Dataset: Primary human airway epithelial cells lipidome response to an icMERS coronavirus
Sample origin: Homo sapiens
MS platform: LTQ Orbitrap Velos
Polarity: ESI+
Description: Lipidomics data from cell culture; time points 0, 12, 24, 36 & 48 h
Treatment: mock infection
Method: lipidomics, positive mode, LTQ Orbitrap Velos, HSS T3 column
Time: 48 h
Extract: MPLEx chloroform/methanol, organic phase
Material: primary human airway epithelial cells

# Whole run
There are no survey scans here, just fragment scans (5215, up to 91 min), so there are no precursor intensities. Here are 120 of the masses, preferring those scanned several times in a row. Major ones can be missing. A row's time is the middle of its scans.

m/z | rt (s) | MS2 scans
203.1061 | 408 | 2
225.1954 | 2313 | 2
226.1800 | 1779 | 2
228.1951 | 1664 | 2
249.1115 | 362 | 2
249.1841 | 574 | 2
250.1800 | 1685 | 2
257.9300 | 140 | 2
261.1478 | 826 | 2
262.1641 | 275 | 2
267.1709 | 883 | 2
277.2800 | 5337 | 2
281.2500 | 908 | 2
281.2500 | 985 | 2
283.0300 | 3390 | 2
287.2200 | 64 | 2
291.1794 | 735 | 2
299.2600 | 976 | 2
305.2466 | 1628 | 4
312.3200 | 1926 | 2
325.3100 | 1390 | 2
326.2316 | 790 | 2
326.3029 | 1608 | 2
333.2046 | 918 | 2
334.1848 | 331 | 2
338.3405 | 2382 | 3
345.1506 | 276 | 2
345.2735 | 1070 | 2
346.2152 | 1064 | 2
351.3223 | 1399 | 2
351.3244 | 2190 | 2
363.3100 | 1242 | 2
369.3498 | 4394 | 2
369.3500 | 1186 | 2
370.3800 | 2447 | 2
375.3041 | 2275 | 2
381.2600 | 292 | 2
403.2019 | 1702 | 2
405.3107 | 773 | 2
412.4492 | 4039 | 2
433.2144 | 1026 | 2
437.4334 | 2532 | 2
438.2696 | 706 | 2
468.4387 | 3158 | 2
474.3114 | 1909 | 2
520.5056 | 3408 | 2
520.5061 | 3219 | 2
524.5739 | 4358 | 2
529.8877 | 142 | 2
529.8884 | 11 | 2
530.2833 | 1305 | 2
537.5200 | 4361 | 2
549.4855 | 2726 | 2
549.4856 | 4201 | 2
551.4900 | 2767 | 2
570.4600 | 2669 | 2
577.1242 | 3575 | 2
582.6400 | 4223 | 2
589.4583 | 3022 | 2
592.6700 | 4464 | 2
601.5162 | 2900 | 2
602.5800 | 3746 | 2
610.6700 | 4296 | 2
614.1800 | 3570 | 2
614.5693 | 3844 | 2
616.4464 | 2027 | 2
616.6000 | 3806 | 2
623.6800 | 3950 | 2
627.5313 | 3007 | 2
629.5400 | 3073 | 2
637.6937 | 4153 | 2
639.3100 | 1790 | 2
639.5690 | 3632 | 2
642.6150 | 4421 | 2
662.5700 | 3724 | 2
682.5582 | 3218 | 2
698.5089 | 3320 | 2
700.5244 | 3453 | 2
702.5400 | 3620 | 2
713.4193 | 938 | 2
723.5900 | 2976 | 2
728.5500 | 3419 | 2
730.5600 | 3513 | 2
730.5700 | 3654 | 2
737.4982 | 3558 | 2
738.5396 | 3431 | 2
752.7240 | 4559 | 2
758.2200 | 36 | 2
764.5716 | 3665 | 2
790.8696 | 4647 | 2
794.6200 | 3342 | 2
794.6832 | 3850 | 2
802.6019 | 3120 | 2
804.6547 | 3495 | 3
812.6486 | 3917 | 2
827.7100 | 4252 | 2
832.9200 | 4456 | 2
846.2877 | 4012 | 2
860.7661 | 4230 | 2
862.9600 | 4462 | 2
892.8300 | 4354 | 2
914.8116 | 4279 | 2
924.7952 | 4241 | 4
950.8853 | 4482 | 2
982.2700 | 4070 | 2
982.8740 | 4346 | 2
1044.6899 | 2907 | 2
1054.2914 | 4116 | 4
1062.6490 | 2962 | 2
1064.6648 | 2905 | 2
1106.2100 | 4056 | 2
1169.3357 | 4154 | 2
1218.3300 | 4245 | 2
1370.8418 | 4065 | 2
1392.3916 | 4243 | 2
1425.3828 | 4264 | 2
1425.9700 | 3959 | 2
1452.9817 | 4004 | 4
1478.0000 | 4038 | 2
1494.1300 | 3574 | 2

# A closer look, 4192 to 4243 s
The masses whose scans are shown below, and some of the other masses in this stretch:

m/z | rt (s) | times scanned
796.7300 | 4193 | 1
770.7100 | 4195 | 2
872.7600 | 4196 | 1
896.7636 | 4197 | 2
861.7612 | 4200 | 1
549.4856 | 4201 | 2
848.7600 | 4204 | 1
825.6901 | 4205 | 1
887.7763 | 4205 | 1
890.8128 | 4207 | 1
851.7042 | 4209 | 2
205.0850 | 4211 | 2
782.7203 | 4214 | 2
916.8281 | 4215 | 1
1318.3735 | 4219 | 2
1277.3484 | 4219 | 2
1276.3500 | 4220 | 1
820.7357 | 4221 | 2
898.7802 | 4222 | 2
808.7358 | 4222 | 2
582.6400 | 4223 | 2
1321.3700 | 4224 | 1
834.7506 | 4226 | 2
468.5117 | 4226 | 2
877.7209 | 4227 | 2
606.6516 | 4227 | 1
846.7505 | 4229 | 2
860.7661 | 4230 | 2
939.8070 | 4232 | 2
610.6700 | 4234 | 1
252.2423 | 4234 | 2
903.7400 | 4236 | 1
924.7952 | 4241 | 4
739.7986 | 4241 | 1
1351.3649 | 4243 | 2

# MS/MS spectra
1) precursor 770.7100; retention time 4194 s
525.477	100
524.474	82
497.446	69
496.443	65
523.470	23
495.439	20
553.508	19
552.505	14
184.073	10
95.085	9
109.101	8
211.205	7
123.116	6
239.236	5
Fragments with one fitting formula: 123.116 C9H15+, 109.101 C8H13+, 95.085 C7H11+.

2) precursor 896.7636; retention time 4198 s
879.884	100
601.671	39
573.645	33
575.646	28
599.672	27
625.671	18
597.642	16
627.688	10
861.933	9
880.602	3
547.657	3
Ion formula probably C57H102NO6+.

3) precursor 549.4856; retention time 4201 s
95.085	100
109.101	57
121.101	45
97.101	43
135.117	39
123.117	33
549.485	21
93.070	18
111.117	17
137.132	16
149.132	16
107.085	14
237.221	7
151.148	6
Composition C35H65O4+; not identified further. (p = 0.99). Likely class: Glycerolipids.
Peak formulas, by exact mass:
  93.070 C7H9+
  95.085 C7H11+
  97.101 C7H13+
  107.085 C8H11+
  109.101 C8H13+
  111.117 C8H15+
  121.101 C9H13+
  123.117 C9H15+
  135.117 C10H15+
  137.132 C10H17+
  149.132 C11H17+
  151.148 C11H19+
  237.221 C16H29O+
  549.485 C35H65O4+ (precursor)

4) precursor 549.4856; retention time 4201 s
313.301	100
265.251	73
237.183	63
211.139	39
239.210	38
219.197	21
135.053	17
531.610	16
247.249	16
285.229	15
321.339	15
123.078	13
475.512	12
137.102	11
Composition C35H65O4+; not identified further. A better scan would help confirm this.

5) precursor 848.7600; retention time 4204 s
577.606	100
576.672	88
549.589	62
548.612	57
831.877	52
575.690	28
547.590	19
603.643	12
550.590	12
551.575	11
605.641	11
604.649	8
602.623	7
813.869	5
Ion formula probably C53H100NO6+. What was isolated is the M+2 isotope of that ion.

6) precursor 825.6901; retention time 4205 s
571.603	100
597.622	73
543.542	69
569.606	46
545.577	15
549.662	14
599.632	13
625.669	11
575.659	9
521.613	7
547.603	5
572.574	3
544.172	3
Composition C51H94NaO6+; not identified further. A better scan would help confirm this.

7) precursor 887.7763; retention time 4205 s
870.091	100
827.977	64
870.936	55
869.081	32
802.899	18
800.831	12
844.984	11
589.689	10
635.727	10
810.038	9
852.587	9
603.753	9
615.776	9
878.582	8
Ion formula probably C55H103N2O6+. Another ion of the same compound would help confirm this.

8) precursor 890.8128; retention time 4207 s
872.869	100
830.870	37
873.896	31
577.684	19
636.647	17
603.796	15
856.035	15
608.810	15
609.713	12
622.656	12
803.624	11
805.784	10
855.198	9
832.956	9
Ion formula probably C56H108NO6+.

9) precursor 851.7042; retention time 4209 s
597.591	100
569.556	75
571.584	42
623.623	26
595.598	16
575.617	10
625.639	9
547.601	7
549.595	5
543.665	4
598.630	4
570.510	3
Composition C53H96NaO6+; not identified further. A better scan would help confirm this.

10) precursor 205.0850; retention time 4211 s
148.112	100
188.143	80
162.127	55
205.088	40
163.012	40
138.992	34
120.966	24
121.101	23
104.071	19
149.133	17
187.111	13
Ion formula probably C12H13O3+. A better scan would help confirm this.

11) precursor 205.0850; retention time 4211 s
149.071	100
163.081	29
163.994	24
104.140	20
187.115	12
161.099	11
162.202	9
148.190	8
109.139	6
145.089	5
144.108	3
Ion formula probably C12H13O3+. A better scan would help confirm this. Some main peaks are unassigned, so the spectrum may be mixed.

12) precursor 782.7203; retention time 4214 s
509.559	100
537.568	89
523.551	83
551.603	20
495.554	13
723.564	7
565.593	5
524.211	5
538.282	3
Ion formula probably C48H96NO6+.

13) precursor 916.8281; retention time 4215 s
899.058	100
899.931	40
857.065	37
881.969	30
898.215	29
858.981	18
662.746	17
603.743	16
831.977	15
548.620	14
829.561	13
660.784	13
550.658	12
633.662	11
Ion formula probably C58H110NO6+.

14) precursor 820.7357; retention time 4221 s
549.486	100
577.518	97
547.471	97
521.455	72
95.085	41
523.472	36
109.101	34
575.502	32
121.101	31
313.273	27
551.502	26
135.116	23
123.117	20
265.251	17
triacylglycerol; TG 48:2; C51H94O6; [M+NH4]+.
Peak formulas, by exact mass:
  95.085 C7H11+
  109.101 C8H13+
  121.101 C9H13+
  123.117 C9H15+
  135.116 C10H15+
  265.251 C18H33O+
  313.273 C19H37O3+
  521.455 C33H61O4+
  523.472 C33H63O4+
  547.471 C35H63O4+
  549.486 C35H65O4+
  551.502 C35H67O4+
  575.502 C37H67O4+
  577.518 C37H69O4+

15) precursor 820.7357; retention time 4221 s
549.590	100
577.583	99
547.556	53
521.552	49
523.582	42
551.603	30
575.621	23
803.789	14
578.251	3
Composition C51H98NO6+; not identified further. A better scan would help confirm this.

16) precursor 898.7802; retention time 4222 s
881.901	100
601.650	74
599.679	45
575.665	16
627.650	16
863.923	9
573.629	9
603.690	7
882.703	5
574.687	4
Ion formula probably C57H104NO6+. Another ion of the same compound would help confirm this.

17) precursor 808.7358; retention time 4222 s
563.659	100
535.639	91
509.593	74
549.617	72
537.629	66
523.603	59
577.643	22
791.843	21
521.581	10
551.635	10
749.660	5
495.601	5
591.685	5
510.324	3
Ion formula probably C50H98NO6+.

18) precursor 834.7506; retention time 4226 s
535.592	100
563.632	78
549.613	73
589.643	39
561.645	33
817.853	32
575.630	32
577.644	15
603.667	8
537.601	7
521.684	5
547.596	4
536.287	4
Composition C52H100NO6+; not identified further. A better scan would help confirm this.

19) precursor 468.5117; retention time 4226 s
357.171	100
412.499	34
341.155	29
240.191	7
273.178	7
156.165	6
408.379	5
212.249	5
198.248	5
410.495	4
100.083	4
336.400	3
Composition C31H66NO+; not identified further. A better scan would help confirm this. Some main peaks are unassigned, so the spectrum may be mixed.

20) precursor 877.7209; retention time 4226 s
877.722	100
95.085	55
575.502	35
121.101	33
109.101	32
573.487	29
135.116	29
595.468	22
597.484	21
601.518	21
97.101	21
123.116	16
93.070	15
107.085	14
C55H98NaO6+; most likely C55H98O6 as [M+Na]+. No structure assigned. (p = 0.94).
Peak formulas, by exact mass:
  93.070 C7H9+
  95.085 C7H11+
  97.101 C7H13+
  107.085 C8H11+
  109.101 C8H13+
  121.101 C9H13+
  123.116 C9H15+
  135.116 C10H15+
  595.468 C37H64NaO4+
  877.722 C55H98NaO6+ (precursor)

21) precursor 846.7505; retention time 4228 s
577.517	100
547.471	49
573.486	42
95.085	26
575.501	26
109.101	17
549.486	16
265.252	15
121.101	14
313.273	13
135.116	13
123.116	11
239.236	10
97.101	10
[M+NH4]+ of TG 50:3, C53H96O6 (rule-based lipid annotation).
Peak formulas, by exact mass:
  95.085 C7H11+
  97.101 C7H13+
  109.101 C8H13+
  121.101 C9H13+
  123.116 C9H15+
  135.116 C10H15+
  239.236 C16H31O+
  265.252 C18H33O+
  313.273 C19H37O3+
  547.471 C35H63O4+
  549.486 C35H65O4+
  573.486 C37H65O4+
  575.501 C37H67O4+
  577.517 C37H69O4+

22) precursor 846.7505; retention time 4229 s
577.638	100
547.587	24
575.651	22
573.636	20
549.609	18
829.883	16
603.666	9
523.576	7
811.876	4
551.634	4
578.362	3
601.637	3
Composition C53H100NO6+; not identified further. A better scan would help confirm this.

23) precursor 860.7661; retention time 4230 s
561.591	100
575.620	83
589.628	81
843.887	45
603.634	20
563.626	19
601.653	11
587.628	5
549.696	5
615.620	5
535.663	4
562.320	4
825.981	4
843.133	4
Ion formula probably C54H102NO6+.

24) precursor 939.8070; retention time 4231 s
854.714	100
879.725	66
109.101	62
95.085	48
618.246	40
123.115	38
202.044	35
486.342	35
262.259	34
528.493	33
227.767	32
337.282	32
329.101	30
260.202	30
Fragments with one fitting formula: 109.101 C8H13+, 95.085 C7H11+.

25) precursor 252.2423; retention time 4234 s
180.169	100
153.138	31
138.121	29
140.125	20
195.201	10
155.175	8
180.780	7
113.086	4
Ion formula probably C15H30N3+. A better scan would help confirm this. Some main peaks are unassigned, so the spectrum may be mixed.

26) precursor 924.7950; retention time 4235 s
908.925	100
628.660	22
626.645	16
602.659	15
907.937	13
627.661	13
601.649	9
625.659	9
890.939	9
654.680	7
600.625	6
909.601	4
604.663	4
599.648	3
Ion formula probably C59H106NO6+. Some main peaks are unassigned, so the spectrum may be mixed.

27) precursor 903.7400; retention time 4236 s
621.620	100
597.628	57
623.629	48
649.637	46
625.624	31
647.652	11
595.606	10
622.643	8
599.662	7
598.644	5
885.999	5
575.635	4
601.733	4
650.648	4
Ion formula probably C57H100NaO6+. A better scan would help confirm this.

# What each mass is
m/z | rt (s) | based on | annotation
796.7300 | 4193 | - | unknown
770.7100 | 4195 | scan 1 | unknown
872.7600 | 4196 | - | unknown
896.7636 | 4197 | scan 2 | tentatively C57H102NO6+
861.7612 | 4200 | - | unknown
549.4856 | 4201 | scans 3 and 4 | C35H65O4+
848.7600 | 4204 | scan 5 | perhaps an isotope peak of C53H100NO6+
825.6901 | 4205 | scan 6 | probably C51H94NaO6+
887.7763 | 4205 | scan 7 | tentatively C55H103N2O6+
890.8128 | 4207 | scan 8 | tentatively C56H108NO6+
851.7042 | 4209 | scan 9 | probably C53H96NaO6+
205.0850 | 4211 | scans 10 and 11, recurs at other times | tentatively C12H13O3+ (perhaps background, or a peak's tail)
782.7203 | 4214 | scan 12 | tentatively C48H96NO6+
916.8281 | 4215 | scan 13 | tentatively C58H110NO6+
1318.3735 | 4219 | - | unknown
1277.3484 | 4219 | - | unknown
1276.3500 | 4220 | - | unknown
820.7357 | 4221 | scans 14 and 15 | TG 48:2, C51H94O6 [M+NH4]+
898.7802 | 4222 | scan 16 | tentatively C57H104NO6+
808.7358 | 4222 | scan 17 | tentatively C50H98NO6+
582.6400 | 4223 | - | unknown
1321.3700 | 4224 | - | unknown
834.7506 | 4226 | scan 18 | probably C52H100NO6+
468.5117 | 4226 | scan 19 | probably C31H66NO+ (the spectrum may be mixed)
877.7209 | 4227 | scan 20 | probably C55H98O6 [M+Na]+
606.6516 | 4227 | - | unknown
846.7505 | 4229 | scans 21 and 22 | TG 50:3, C53H96O6 [M+NH4]+
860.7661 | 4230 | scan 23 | tentatively C54H102NO6+
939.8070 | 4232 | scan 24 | unknown
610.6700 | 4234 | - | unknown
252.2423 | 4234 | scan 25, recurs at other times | tentatively C15H30N3+ (the spectrum may be mixed) (perhaps background, or a peak's tail)
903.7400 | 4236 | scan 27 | tentatively C57H100NaO6+
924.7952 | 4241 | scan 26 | tentatively C59H106NO6+ (the spectrum may be mixed)
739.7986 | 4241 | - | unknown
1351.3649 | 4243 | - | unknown